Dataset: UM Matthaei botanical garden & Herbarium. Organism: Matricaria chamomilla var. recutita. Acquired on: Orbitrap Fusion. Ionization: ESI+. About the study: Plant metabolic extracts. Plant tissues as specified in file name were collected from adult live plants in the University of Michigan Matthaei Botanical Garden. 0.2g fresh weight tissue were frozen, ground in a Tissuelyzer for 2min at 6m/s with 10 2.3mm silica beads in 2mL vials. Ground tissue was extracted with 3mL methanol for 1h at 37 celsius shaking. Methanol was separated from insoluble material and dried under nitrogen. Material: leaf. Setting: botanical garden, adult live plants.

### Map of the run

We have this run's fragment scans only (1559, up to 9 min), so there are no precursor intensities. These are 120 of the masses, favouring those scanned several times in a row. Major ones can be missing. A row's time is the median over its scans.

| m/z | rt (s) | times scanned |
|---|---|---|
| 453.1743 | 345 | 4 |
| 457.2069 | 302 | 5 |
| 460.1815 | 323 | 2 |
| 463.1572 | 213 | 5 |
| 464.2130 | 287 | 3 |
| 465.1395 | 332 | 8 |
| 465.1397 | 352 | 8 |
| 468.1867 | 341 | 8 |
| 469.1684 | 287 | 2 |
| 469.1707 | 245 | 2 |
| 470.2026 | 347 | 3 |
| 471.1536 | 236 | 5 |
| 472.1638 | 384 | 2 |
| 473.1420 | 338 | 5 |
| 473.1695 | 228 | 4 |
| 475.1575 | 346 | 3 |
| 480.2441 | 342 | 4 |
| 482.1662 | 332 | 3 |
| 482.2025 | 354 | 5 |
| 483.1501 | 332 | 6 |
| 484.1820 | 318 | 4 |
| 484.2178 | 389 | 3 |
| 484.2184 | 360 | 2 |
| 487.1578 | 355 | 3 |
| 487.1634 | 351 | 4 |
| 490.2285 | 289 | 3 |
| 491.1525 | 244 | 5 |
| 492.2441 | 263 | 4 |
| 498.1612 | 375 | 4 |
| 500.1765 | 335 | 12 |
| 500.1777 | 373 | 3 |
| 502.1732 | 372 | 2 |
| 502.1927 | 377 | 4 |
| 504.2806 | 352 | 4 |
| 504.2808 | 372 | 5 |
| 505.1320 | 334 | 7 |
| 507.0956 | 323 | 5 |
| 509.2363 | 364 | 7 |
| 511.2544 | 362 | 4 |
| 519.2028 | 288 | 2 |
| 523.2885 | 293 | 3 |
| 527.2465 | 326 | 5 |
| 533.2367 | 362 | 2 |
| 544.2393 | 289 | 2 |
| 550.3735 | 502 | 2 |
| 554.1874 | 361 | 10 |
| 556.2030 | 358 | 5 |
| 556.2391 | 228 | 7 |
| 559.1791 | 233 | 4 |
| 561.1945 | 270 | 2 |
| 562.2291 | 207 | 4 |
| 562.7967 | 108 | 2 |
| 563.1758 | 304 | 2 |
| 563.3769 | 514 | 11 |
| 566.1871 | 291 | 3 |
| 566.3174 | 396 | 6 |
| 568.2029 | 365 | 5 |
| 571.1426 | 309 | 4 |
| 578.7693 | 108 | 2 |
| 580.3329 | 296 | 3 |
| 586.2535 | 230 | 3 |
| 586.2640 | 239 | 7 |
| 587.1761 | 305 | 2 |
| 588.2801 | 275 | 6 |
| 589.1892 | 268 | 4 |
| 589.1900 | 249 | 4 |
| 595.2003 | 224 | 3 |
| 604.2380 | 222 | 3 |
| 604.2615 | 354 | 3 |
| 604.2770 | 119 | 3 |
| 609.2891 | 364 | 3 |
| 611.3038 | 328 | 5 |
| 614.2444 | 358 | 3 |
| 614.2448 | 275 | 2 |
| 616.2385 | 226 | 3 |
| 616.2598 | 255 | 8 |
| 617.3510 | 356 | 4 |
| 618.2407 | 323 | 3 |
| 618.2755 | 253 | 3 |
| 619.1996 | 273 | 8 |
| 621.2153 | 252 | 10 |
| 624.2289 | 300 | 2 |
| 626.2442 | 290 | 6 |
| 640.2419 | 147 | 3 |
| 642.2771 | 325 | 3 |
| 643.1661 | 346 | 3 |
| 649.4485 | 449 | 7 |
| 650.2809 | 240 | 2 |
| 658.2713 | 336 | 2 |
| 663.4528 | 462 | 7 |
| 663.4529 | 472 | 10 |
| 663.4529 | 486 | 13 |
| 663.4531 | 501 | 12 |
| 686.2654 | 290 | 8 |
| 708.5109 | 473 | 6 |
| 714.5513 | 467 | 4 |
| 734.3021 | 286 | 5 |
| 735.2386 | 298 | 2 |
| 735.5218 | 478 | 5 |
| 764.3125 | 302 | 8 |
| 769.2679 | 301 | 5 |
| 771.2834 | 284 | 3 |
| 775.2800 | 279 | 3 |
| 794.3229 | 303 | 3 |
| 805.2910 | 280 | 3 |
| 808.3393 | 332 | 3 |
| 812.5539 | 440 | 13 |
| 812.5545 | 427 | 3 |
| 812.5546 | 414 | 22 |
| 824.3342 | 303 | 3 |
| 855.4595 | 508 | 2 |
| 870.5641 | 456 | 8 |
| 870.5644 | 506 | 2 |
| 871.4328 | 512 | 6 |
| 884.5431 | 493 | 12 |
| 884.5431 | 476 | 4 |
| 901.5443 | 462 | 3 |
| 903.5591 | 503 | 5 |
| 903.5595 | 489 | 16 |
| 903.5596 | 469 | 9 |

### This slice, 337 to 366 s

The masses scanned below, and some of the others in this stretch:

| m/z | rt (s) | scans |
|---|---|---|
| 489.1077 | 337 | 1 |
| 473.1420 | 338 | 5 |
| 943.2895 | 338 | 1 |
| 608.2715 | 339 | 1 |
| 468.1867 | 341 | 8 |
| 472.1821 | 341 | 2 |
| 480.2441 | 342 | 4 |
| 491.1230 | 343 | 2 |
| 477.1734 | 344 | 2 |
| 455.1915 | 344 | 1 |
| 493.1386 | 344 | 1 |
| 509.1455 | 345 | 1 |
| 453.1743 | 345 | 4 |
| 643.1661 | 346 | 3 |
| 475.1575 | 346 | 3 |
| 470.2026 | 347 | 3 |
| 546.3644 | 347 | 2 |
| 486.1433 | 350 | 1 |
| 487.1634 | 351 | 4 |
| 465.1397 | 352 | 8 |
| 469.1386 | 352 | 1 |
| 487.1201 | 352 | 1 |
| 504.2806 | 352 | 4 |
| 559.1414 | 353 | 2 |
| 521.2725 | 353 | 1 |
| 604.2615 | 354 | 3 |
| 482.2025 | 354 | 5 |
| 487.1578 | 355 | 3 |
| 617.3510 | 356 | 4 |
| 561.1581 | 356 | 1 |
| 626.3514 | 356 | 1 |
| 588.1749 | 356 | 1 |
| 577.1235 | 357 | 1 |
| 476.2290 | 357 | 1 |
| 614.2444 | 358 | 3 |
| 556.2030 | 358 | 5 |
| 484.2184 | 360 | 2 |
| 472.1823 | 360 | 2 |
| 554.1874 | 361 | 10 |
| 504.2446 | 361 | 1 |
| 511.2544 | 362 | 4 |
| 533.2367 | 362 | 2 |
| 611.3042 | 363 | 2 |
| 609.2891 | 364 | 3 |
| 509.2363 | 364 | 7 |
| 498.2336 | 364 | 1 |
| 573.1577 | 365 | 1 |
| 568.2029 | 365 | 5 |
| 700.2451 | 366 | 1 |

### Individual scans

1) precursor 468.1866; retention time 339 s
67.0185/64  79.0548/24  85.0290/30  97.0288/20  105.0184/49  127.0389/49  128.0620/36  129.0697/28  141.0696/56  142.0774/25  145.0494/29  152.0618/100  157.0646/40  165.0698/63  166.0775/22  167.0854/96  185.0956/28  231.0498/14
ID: Likely formula C22H26O10 ([M+NH4]+, ion C22H30NO10+). Confidence 0.82.
Possible structures for C22H26O10 [M+NH4]+ (probability): CC#CC#CC#CC=CCCC(COC(=O)CC(=O)O)OC1OC(CO)C(O)C(O)C1O: 17% | other: 83%
Peak formulas, by exact mass: 67.0185 C4H3O+ | 79.0548 C6H7+ | 85.0290 C4H5O2+ | 97.0288 C5H5O2+ | 105.0184 C3H5O4+ | 127.0389 C6H7O3+ | 128.0620 C10H8+• | 129.0697 C10H9+ | 141.0696 C11H9+ | 142.0774 C11H10+• | 145.0494 C6H9O4+ | 152.0618 C12H8+• | 157.0646 C11H9O+ | 165.0698 C13H9+ | 166.0775 C13H10+• | 167.0854 C13H11+ | 185.0956 C13H13O+ | 231.0498 C9H11O7+

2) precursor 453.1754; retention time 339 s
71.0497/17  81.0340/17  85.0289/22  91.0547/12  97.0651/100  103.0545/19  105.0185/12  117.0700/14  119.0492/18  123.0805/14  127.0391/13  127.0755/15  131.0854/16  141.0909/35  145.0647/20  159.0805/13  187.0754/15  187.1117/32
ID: The ion is C22H29O10+. Confidence 1.00.
Peak formulas, by exact mass: 71.0497 C4H7O+ | 81.0340 C5H5O+ | 85.0289 C4H5O2+ | 91.0547 C7H7+ | 97.0651 C6H9O+ | 103.0545 C8H7+ | 105.0185 C3H5O4+ | 117.0700 C9H9+ | 119.0492 C8H7O+ | 123.0805 C8H11O+ | 127.0391 C6H7O3+ | 127.0755 C7H11O2+ | 131.0854 C10H11+ | 141.0909 C8H13O2+ | 145.0647 C10H9O+ | 159.0805 C11H11O+ | 187.0754 C12H11O2+ | 187.1117 C13H15O+

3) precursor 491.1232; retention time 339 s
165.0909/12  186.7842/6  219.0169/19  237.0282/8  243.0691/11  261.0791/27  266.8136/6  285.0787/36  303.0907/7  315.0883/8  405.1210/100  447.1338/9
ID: Formula candidates: C29H19N2O6+, score 0.09. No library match.

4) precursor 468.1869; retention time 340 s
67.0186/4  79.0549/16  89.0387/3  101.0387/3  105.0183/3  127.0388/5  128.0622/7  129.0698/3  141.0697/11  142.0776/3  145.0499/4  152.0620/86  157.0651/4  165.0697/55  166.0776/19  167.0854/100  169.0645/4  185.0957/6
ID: Tentatively CC#CC#CC#CC=CCCC(COC(=O)CC(=O)O)OC1OC(CO)C(O)C(O)C1O or a related isomer (C22H26O10, [M+NH4]+). Confidence 0.51.
Possible structures for C22H26O10 [M+NH4]+ (probability): CC#CC#CC#CC=CCCC(COC(=O)CC(=O)O)OC1OC(CO)C(O)C(O)C1O: 18% | other: 82%
Peak formulas, by exact mass: 79.0549 C6H7+ | 127.0388 C6H7O3+ | 141.0697 C11H9+ | 152.0620 C12H8+• | 157.0651 C11H9O+ | 165.0697 C13H9+ | 166.0776 C13H10+• | 167.0854 C13H11+ | 185.0957 C13H13O+

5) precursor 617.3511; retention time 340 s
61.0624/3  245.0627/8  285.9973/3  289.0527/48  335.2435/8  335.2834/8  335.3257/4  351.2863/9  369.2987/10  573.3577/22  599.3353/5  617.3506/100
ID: Likely formula C29H54O12 ([M+Na]+, ion C29H54NaO12+). Confidence 0.86.
Peak formulas, by exact mass: 245.0627 C8H14NaO7+ | 289.0527 C9H14NaO9+ | 335.2435 C17H35O6+ | 351.2863 C20H40NaO3+ | 617.3506 precursor

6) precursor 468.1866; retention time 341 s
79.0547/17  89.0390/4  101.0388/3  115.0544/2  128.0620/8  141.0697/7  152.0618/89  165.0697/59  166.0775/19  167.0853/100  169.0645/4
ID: Tentatively CC#CC#CC#CC=CCCC(COC(=O)CC(=O)O)OC1OC(CO)C(O)C(O)C1O or a related isomer (C22H26O10, [M+NH4]+). Confidence 0.51. Likely class: Fatty Acyls.
Possible structures for C22H26O10 [M+NH4]+ (probability): CC#CC#CC#CC=CCCC(COC(=O)CC(=O)O)OC1OC(CO)C(O)C(O)C1O: 18% | other: 82%
Peak formulas, by exact mass: 79.0547 C6H7+ | 141.0697 C11H9+ | 152.0618 C12H8+• | 165.0697 C13H9+ | 166.0775 C13H10+• | 167.0853 C13H11+ | 169.0645 C12H9O+

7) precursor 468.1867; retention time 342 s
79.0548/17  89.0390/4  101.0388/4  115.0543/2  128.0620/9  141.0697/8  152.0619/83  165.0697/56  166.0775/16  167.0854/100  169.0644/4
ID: Tentatively CC#CC#CC#CC=CCCC(COC(=O)CC(=O)O)OC1OC(CO)C(O)C(O)C1O or a related isomer (C22H26O10, [M+NH4]+). Confidence 0.51. Likely class: Fatty Acyls.
Possible structures for C22H26O10 [M+NH4]+ (probability): CC#CC#CC#CC=CCCC(COC(=O)CC(=O)O)OC1OC(CO)C(O)C(O)C1O: 18% | other: 82%
Peak formulas, by exact mass: 79.0548 C6H7+ | 141.0697 C11H9+ | 152.0619 C12H8+• | 165.0697 C13H9+ | 166.0775 C13H10+• | 167.0854 C13H11+ | 169.0644 C12H9O+

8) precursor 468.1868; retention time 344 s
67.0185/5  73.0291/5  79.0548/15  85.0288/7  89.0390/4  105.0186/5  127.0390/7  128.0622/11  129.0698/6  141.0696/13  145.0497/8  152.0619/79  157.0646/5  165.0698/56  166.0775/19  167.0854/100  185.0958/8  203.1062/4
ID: Tentatively CC#CC#CC#CC=CCCC(COC(=O)CC(=O)O)OC1OC(CO)C(O)C(O)C1O or a related isomer (C22H26O10, [M+NH4]+). Confidence 0.51. Likely class: Fatty Acyls.
Possible structures for C22H26O10 [M+NH4]+ (probability): CC#CC#CC#CC=CCCC(COC(=O)CC(=O)O)OC1OC(CO)C(O)C(O)C1O: 18% | other: 82%
Peak formulas, by exact mass: 67.0185 C4H3O+ | 73.0291 C3H5O2+ | 79.0548 C6H7+ | 85.0288 C4H5O2+ | 89.0390 C7H5+ | 105.0186 C3H5O4+ | 127.0390 C6H7O3+ | 128.0622 C10H8+• | 129.0698 C10H9+ | 141.0696 C11H9+ | 145.0497 C6H9O4+ | 152.0619 C12H8+• | 157.0646 C11H9O+ | 165.0698 C13H9+ | 166.0775 C13H10+• | 167.0854 C13H11+ | 185.0958 C13H13O+ | 203.1062 C13H15O2+

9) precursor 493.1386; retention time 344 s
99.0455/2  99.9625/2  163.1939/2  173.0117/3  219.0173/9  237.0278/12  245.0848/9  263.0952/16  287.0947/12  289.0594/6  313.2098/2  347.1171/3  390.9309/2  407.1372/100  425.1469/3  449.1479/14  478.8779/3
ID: Losses from the precursor: CO2 to 449.1479, C3H2O3 to 407.1372. Formula candidates: C21H25N4O8S+, score 0.08. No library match.

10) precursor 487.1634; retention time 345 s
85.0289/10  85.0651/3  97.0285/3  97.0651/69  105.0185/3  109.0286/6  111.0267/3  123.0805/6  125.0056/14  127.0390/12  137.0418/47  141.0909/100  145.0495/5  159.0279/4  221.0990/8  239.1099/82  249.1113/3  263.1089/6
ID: Formula candidates: C22H31O10S+, score 0.81. Assuming C22H31O10S+: assigned ions: 263.1089 C15H19O2S+, 239.1099 C13H19O2S+, 221.0990 C13H17OS+, 145.0495 C6H9O4+, 141.0909 C8H13O2+, 137.0418 C8H9S+, 127.0390 C6H7O3+, 125.0056 C6H5OS+, 123.0805 C8H11O+, 109.0286 C6H5O2+, 97.0651 C6H9O+, 85.0289 C4H5O2+. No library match.

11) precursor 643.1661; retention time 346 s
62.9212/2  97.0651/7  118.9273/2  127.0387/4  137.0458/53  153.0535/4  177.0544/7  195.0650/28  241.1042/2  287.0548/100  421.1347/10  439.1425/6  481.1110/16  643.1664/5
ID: Likely formula C31H30O15 ([M+H]+, ion C31H31O15+). This scan alone may not settle the call. Confidence 0.81.
Peak formulas, by exact mass: 97.0651 C6H9O+ | 127.0387 C6H7O3+ | 177.0544 C10H9O3+ | 195.0650 C10H11O4+ | 287.0548 C15H11O6+ | 481.1110 C25H21O10+ | 643.1664 precursor

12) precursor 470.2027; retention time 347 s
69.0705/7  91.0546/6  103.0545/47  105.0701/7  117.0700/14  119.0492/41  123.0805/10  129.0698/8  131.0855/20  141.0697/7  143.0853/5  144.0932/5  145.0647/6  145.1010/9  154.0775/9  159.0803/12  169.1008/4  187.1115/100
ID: Ion formula probably C22H32NO10+. Confidence 0.53.
Peak formulas, by exact mass: 69.0705 C5H9+ | 91.0546 C7H7+ | 103.0545 C8H7+ | 105.0701 C8H9+ | 117.0700 C9H9+ | 119.0492 C8H7O+ | 123.0805 C8H11O+ | 129.0698 C10H9+ | 131.0855 C10H11+ | 141.0697 C11H9+ | 143.0853 C11H11+ | 145.0647 C10H9O+ | 145.1010 C11H13+ | 159.0803 C11H11O+ | 169.1008 C13H13+ | 187.1115 C13H15O+

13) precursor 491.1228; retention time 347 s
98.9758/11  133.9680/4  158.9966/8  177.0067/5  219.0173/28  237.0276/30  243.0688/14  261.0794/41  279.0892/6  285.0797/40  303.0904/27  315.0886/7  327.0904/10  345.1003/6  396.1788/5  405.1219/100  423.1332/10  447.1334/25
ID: Losses from the precursor: CO2 to 447.1334, C3H2O3 to 405.1219. Formula candidates: C21H23N4O8S+, score 0.19. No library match.

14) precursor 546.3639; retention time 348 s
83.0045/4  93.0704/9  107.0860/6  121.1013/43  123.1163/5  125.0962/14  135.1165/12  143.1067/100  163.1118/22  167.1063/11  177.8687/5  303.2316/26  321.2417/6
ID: Ion formula probably C28H52NO9+. Confidence 0.53.
Peak formulas, by exact mass: 93.0704 C7H9+ | 107.0860 C8H11+ | 121.1013 C9H13+ | 123.1163 C9H15+ | 125.0962 C8H13O+ | 135.1165 C10H15+ | 143.1067 C8H15O2+ | 163.1118 C11H15O+ | 167.1063 C10H15O2+ | 321.2417 C20H33O3+

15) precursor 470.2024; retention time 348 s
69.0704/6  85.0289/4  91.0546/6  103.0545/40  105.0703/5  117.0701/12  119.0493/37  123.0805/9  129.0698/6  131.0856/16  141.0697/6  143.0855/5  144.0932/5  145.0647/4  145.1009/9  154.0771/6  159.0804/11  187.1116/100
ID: Ion formula probably C22H32NO10+. Confidence 0.53.
Peak formulas, by exact mass: 69.0704 C5H9+ | 91.0546 C7H7+ | 103.0545 C8H7+ | 105.0703 C8H9+ | 117.0701 C9H9+ | 119.0493 C8H7O+ | 123.0805 C8H11O+ | 129.0698 C10H9+ | 131.0856 C10H11+ | 141.0697 C11H9+ | 143.0855 C11H11+ | 145.0647 C10H9O+ | 145.1009 C11H13+ | 159.0804 C11H11O+ | 187.1116 C13H15O+

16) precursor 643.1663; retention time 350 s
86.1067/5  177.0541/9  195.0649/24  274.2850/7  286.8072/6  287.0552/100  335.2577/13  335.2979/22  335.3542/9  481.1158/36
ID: Likely formula C31H30O15 ([M+H]+, ion C31H31O15+). This scan alone may not settle the call. Confidence 0.81.
Peak formulas, by exact mass: 177.0541 C10H9O3+ | 195.0649 C10H11O4+ | 287.0552 C15H11O6+ | 481.1158 C25H21O10+

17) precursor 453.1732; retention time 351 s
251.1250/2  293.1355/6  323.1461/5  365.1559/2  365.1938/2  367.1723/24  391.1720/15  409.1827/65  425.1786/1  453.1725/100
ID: Likely formula C20H30O10 ([M+Na]+, ion C20H30NaO10+). This scan alone may not settle the call. Confidence 0.79.
Possible structures for C20H30O10 [M+Na]+ (probability): C=CC1C(OC2OC(CO)C(O)C(O)C2O)OC=C2C(=O)OC(OCCCC)CC21: 17% | C=CC1C(OC2OC(CO)C(O)C(O)C2O)OC=C(C(=O)OCCCC)C1CC=O: 7% | other: 76%
Peak formulas, by exact mass: 293.1355 C14H22NaO5+ | 323.1461 C15H24NaO6+ | 367.1723 C17H28NaO7+ | 391.1720 C19H28NaO7+ | 409.1827 C19H30NaO8+ | 453.1725 precursor

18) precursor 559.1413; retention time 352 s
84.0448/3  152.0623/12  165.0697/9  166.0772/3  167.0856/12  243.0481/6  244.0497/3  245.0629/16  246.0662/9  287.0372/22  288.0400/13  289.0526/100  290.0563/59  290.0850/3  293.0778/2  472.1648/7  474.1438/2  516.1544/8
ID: Ion formula probably C25H28NaO13+. Confidence 0.57.
Peak formulas, by exact mass: 152.0623 C12H8+• | 165.0697 C13H9+ | 167.0856 C13H11+ | 243.0481 C8H12NaO7+ | 245.0629 C8H14NaO7+ | 287.0372 C9H12NaO9+ | 288.0400 C16H9NaO4+• | 289.0526 C9H14NaO9+

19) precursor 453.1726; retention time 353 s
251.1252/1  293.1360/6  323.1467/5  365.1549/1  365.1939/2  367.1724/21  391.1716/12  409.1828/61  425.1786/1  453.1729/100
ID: Ion formula probably C20H30NaO10+. This scan alone may not settle the call. Confidence 0.68.
Possible structures for C20H30O10 [M+Na]+ (probability): C=CC1C(OC2OC(CO)C(O)C(O)C2O)OC=C2C(=O)OC(OCCCC)CC21: 14% | C=CC1C(OC2OC(CO)C(O)C(O)C2O)OC=C(C(=O)OCCCC)C1CC=O: 6% | other: 80%
Peak formulas, by exact mass: 293.1360 C14H22NaO5+ | 323.1467 C15H24NaO6+ | 367.1724 C17H28NaO7+ | 391.1716 C19H28NaO7+ | 409.1828 C19H30NaO8+ | 453.1729 precursor

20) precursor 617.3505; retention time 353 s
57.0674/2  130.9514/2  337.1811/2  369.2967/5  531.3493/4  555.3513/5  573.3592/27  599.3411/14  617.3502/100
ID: Likely formula C29H54O12 ([M+Na]+, ion C29H54NaO12+). Confidence 0.75.
Peak formulas, by exact mass: 337.1811 C22H25O3+ | 369.2967 C20H42NaO4+ | 531.3493 C26H52NaO9+ | 555.3513 C28H52NaO9+ | 573.3592 C28H54NaO10+ | 599.3411 C29H52NaO11+ | 617.3502 precursor

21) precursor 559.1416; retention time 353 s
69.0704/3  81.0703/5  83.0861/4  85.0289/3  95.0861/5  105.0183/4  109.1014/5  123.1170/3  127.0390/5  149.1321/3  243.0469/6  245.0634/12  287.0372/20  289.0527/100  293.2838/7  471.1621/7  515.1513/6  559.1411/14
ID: Likely formula C25H28O13 ([M+Na]+, ion C25H28NaO13+). Confidence 0.90.
Peak formulas, by exact mass: 81.0703 C6H9+ | 95.0861 C7H11+ | 109.1014 C8H13+ | 127.0390 C6H7O3+ | 243.0469 C8H12NaO7+ | 245.0634 C8H14NaO7+ | 287.0372 C9H12NaO9+ | 289.0527 C9H14NaO9+ | 471.1621 C23H28NaO9+ | 515.1513 C24H28NaO11+ | 559.1411 precursor

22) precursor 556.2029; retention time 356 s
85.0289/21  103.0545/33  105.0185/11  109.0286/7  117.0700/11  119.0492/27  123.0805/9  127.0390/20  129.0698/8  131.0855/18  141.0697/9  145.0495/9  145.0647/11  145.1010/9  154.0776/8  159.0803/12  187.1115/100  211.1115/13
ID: Likely formula C25H30O13 ([M+NH4]+, ion C25H34NO13+). Confidence 0.98.
Peak formulas, by exact mass: 85.0289 C4H5O2+ | 103.0545 C8H7+ | 105.0185 C3H5O4+ | 109.0286 C6H5O2+ | 117.0700 C9H9+ | 119.0492 C8H7O+ | 123.0805 C8H11O+ | 127.0390 C6H7O3+ | 129.0698 C10H9+ | 131.0855 C10H11+ | 141.0697 C11H9+ | 145.0495 C6H9O4+ | 145.0647 C10H9O+ | 145.1010 C11H13+ | 159.0803 C11H11O+ | 187.1115 C13H15O+ | 211.1115 C15H15O+

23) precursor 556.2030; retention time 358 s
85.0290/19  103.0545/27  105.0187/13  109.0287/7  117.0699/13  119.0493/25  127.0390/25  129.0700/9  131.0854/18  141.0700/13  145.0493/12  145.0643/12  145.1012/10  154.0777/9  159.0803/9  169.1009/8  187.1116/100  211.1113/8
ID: Likely formula C25H30O13 ([M+NH4]+, ion C25H34NO13+). Confidence 0.98.
Peak formulas, by exact mass: 85.0290 C4H5O2+ | 103.0545 C8H7+ | 105.0187 C3H5O4+ | 109.0287 C6H5O2+ | 117.0699 C9H9+ | 119.0493 C8H7O+ | 127.0390 C6H7O3+ | 129.0700 C10H9+ | 131.0854 C10H11+ | 141.0700 C11H9+ | 145.0493 C6H9O4+ | 145.0643 C10H9O+ | 145.1012 C11H13+ | 159.0803 C11H11O+ | 169.1009 C13H13+ | 187.1116 C13H15O+ | 211.1113 C15H15O+

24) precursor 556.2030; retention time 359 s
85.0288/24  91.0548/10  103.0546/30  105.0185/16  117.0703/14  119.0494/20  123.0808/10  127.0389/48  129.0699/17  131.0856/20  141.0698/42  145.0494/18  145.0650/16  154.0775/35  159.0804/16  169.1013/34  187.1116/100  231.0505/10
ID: Likely formula C25H30O13 ([M+NH4]+, ion C25H34NO13+). Confidence 0.96.
Peak formulas, by exact mass: 85.0288 C4H5O2+ | 91.0548 C7H7+ | 103.0546 C8H7+ | 105.0185 C3H5O4+ | 117.0703 C9H9+ | 119.0494 C8H7O+ | 123.0808 C8H11O+ | 127.0389 C6H7O3+ | 129.0699 C10H9+ | 131.0856 C10H11+ | 141.0698 C11H9+ | 145.0494 C6H9O4+ | 145.0650 C10H9O+ | 154.0775 C12H10+• | 159.0804 C11H11O+ | 169.1013 C13H13+ | 187.1116 C13H15O+ | 231.0505 C9H11O7+

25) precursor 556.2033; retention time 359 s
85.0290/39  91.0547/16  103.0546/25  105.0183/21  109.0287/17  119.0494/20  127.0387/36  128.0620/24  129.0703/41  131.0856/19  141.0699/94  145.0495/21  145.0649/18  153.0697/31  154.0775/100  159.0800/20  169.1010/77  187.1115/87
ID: Likely formula C25H30O13 ([M+NH4]+, ion C25H34NO13+). Confidence 0.93.
Peak formulas, by exact mass: 85.0290 C4H5O2+ | 91.0547 C7H7+ | 103.0546 C8H7+ | 105.0183 C3H5O4+ | 109.0287 C6H5O2+ | 119.0494 C8H7O+ | 127.0387 C6H7O3+ | 128.0620 C10H8+• | 129.0703 C10H9+ | 131.0856 C10H11+ | 141.0699 C11H9+ | 145.0495 C6H9O4+ | 145.0649 C10H9O+ | 153.0697 C12H9+ | 154.0775 C12H10+• | 159.0800 C11H11O+ | 169.1010 C13H13+ | 187.1115 C13H15O+

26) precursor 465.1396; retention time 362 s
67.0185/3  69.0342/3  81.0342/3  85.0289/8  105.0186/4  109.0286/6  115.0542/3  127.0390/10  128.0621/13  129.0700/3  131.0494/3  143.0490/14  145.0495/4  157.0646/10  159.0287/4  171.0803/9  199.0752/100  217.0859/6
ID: The ion is C22H25O11+. Confidence 1.00.
Peak formulas, by exact mass: 85.0289 C4H5O2+ | 109.0286 C6H5O2+ | 127.0390 C6H7O3+ | 128.0621 C10H8+• | 143.0490 C10H7O+ | 157.0646 C11H9O+ | 159.0287 C6H7O5+ | 171.0803 C12H11O+ | 199.0752 C13H11O2+ | 217.0859 C13H13O3+

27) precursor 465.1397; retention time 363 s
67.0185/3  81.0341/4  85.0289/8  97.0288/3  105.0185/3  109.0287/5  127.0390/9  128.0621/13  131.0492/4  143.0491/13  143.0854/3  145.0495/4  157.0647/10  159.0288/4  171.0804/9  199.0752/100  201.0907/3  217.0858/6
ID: The ion is C22H25O11+. Confidence 1.00.
Peak formulas, by exact mass: 85.0289 C4H5O2+ | 109.0287 C6H5O2+ | 127.0390 C6H7O3+ | 128.0621 C10H8+• | 143.0491 C10H7O+ | 157.0647 C11H9O+ | 171.0804 C12H11O+ | 199.0752 C13H11O2+ | 217.0858 C13H13O3+

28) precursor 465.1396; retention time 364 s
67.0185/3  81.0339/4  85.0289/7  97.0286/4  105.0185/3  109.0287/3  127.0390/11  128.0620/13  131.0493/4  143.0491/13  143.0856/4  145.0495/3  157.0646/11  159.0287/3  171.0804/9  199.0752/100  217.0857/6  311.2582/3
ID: The ion is C22H25O11+. Confidence 1.00.
Peak formulas, by exact mass: 85.0289 C4H5O2+ | 127.0390 C6H7O3+ | 128.0620 C10H8+• | 143.0491 C10H7O+ | 143.0856 C11H11+ | 157.0646 C11H9O+ | 171.0804 C12H11O+ | 199.0752 C13H11O2+ | 217.0857 C13H13O3+

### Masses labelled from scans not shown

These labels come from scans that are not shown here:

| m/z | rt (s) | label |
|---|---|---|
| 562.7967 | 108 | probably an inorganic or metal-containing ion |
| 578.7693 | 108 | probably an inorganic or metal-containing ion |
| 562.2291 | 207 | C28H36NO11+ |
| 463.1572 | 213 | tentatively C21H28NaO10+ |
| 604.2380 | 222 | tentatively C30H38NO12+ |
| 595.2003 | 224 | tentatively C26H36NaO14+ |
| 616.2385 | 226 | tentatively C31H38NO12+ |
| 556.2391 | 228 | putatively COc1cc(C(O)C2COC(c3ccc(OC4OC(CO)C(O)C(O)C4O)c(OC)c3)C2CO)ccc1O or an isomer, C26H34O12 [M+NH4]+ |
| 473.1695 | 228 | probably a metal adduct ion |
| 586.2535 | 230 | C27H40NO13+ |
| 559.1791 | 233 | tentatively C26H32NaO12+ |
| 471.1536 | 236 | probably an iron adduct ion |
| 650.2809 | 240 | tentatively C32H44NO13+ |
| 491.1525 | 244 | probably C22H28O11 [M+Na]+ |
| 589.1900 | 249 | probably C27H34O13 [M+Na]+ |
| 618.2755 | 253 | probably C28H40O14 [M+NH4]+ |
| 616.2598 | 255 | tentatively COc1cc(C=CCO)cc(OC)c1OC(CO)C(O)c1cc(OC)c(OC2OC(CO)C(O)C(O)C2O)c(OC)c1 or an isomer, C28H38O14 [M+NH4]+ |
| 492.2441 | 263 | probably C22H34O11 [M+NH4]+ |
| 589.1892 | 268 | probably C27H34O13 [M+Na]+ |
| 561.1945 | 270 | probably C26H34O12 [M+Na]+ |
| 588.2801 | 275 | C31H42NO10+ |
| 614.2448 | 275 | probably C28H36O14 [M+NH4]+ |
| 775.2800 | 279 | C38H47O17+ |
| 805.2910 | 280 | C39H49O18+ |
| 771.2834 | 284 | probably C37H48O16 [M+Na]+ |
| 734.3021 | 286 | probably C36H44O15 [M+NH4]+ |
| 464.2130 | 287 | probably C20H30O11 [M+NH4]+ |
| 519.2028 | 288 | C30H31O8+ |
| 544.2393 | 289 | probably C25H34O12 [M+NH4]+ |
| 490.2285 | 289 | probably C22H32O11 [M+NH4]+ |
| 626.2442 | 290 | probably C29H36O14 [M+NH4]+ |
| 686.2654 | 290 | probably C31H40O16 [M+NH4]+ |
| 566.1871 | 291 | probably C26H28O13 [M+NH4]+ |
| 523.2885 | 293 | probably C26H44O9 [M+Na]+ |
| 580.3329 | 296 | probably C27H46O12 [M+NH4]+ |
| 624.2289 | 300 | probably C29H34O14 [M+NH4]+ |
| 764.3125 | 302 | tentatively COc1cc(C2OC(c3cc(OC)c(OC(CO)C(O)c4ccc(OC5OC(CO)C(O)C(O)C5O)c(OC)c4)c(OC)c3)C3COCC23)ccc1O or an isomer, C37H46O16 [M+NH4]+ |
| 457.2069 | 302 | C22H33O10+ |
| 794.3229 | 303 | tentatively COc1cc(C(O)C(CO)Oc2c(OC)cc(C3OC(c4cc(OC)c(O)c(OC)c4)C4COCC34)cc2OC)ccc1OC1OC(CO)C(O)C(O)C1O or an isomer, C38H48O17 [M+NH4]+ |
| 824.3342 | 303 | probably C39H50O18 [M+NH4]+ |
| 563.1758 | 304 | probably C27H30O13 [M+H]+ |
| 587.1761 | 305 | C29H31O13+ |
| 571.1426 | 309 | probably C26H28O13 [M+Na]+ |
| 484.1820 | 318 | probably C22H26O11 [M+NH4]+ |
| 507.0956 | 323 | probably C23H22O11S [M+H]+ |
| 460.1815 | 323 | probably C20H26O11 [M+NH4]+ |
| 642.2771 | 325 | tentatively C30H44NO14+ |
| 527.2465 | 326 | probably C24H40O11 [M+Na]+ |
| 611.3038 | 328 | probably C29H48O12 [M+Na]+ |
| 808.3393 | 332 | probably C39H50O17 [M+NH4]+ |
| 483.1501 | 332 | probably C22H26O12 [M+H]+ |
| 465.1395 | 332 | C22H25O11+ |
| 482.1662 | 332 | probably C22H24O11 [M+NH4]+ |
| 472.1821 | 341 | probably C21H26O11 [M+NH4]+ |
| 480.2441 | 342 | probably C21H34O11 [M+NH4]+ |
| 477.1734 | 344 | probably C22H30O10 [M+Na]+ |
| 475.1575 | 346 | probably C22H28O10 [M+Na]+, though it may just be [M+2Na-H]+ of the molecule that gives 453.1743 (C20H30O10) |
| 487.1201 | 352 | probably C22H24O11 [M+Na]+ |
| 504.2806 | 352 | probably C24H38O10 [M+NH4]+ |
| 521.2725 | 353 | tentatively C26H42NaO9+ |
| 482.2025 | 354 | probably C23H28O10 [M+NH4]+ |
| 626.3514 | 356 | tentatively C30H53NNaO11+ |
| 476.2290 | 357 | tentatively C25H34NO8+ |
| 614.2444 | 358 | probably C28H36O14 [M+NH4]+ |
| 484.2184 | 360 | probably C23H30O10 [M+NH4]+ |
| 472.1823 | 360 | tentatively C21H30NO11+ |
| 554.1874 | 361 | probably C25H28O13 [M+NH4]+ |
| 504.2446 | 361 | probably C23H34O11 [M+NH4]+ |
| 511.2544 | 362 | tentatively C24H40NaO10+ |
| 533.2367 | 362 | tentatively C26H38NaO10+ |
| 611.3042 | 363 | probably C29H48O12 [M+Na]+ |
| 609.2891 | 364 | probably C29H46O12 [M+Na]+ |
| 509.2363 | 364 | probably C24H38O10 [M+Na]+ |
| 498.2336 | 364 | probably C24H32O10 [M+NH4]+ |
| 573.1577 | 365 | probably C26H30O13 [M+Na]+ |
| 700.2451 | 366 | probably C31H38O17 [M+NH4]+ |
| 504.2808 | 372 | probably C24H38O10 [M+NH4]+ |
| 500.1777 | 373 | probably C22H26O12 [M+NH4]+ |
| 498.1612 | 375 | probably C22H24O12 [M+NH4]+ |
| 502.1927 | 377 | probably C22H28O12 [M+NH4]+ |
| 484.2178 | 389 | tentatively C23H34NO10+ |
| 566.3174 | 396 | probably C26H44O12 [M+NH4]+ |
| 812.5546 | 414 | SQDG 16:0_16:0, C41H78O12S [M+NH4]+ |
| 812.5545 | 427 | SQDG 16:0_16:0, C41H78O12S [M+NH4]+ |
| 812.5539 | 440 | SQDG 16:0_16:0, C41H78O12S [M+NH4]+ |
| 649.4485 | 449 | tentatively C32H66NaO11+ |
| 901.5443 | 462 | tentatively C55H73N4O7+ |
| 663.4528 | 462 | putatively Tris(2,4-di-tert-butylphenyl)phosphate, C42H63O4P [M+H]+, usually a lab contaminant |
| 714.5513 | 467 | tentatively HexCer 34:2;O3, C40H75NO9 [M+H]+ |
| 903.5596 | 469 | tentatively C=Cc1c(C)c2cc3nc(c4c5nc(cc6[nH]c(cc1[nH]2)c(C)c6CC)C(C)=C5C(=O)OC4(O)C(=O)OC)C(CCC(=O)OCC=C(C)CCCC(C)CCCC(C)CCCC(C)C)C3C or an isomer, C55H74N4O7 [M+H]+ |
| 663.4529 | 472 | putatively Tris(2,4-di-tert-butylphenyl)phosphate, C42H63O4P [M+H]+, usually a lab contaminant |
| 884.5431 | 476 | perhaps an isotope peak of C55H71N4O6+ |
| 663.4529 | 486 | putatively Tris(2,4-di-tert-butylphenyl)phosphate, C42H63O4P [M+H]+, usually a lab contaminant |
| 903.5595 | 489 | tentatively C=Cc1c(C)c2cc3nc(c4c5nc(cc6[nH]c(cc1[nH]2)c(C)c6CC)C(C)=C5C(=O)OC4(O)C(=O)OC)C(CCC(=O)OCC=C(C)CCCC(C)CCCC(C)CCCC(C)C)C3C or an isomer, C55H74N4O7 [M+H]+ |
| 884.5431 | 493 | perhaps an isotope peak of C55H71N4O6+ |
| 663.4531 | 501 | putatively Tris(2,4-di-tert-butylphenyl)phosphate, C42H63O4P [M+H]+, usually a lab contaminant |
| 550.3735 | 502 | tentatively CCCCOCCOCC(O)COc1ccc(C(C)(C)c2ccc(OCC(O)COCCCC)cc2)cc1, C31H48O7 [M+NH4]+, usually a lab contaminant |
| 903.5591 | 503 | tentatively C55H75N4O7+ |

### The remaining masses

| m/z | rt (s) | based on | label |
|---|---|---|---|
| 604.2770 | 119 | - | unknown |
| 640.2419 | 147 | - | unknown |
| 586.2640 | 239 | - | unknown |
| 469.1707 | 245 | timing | probably [M+H]+ of the molecule that gives 491.1525 (C22H28O11) |
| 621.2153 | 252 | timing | probably [M+Na]+ of the molecule that gives 616.2598 (C28H38O14) |
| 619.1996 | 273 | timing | probably [M+Na]+ of the molecule that gives 614.2448 (C28H36O14) |
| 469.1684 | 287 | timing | probably [M+Na]+ of the molecule that gives 464.2130 (C20H30O11) |
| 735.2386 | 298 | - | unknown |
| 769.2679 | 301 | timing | probably [M+Na]+ of the molecule that gives 764.3125 (C37H46O16) |
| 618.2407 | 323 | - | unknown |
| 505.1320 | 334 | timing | probably [M+Na]+ of the molecule that gives 483.1501 (C22H26O12) |
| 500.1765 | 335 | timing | probably [M+NH4]+ of the molecule that gives 483.1501 (C22H26O12) |
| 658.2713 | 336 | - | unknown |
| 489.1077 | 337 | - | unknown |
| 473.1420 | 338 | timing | probably [M+Na]+ of the molecule that gives 468.1867 (C22H26O10) |
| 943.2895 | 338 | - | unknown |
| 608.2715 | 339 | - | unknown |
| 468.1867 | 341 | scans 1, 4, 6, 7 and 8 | tentatively CC#CC#CC#CC=CCCC(COC(=O)CC(=O)O)OC1OC(CO)C(O)C(O)C1O or an isomer, C22H26O10 [M+NH4]+ |
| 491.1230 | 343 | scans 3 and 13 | unknown |
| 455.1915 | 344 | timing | probably [M+H]+ of the molecule that gives 477.1734 (C22H30O10) |
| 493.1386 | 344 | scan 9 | unknown |
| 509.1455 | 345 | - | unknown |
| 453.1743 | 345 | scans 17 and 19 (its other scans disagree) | probably C20H30O10 [M+Na]+ |
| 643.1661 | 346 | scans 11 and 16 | probably C31H30O15 [M+H]+ |
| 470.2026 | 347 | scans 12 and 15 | tentatively C22H32NO10+ |
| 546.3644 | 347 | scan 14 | tentatively C28H52NO9+ |
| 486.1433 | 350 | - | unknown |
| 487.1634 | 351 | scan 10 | unknown |
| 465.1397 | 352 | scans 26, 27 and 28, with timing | probably [M+H]+ of the molecule that gives 487.1201 (C22H24O11) |
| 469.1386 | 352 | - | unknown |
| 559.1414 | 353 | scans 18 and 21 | probably C25H28O13 [M+Na]+ |
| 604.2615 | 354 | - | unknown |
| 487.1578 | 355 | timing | probably [M+Na]+ of the molecule that gives 482.2025 (C23H28O10) |
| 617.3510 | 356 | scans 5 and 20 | probably C29H54O12 [M+Na]+ |
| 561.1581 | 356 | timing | probably [M+Na]+ of the molecule that gives 556.2030 (C25H30O13) |
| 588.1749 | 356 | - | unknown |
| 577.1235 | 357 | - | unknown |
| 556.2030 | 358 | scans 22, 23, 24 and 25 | probably C25H30O13 [M+NH4]+ |
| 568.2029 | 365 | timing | probably [M+NH4]+ of the molecule that gives 573.1577 (C26H30O13) |
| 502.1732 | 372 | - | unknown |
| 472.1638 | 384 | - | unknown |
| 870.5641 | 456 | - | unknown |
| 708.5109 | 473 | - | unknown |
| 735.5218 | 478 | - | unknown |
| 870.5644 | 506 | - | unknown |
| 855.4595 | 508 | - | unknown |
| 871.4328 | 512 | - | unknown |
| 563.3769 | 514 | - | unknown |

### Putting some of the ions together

- At 244 s, 2 masses probably come from one molecule, C22H28O11: 491.1525 [M+Na]+ and 469.1707 [M+H]+.
- At 255 s, 2 masses probably come from one molecule, tentatively COc1cc(C=CCO)cc(OC)c1OC(CO)C(O)c1cc(OC)c(OC2OC(CO)C(O)C(O)C2O)c(OC)c1 or an isomer (C28H38O14): 616.2598 [M+NH4]+ and 621.2153 [M+Na]+.
- At 275 s, 2 masses probably come from one molecule, C28H36O14: 614.2448 [M+NH4]+ and 619.1996 [M+Na]+.
- At 287 s, 2 masses probably come from one molecule, C20H30O11: 464.2130 [M+NH4]+ and 469.1684 [M+Na]+.
- At 302 s, 2 masses probably come from one molecule, tentatively COc1cc(C2OC(c3cc(OC)c(OC(CO)C(O)c4ccc(OC5OC(CO)C(O)C(O)C5O)c(OC)c4)c(OC)c3)C3COCC23)ccc1O or an isomer (C37H46O16): 764.3125 [M+NH4]+ and 769.2679 [M+Na]+.
- At 332 s, 3 masses probably come from one molecule, C22H26O12: 483.1501 [M+H]+, 505.1320 [M+Na]+ and 500.1765 [M+NH4]+.
- At 341 s, 2 masses probably come from one molecule, tentatively CC#CC#CC#CC=CCCC(COC(=O)CC(=O)O)OC1OC(CO)C(O)C(O)C1O or an isomer (C22H26O10): 468.1867 [M+NH4]+ and 473.1420 [M+Na]+.
- At 344 s, 2 masses probably come from one molecule, C22H30O10: 477.1734 [M+Na]+ and 455.1915 [M+H]+.
- At 352 s, 2 masses probably come from one molecule, C22H24O11: 487.1201 [M+Na]+ and 465.1397 [M+H]+.
- At 354 s, 2 masses probably come from one molecule, C23H28O10: 482.2025 [M+NH4]+ and 487.1578 [M+Na]+.
- At 358 s, 2 masses probably come from one molecule, C25H30O13: 556.2030 [M+NH4]+ and 561.1581 [M+Na]+.
- At 365 s, 2 masses probably come from one molecule, C26H30O13: 573.1577 [M+Na]+ and 568.2029 [M+NH4]+.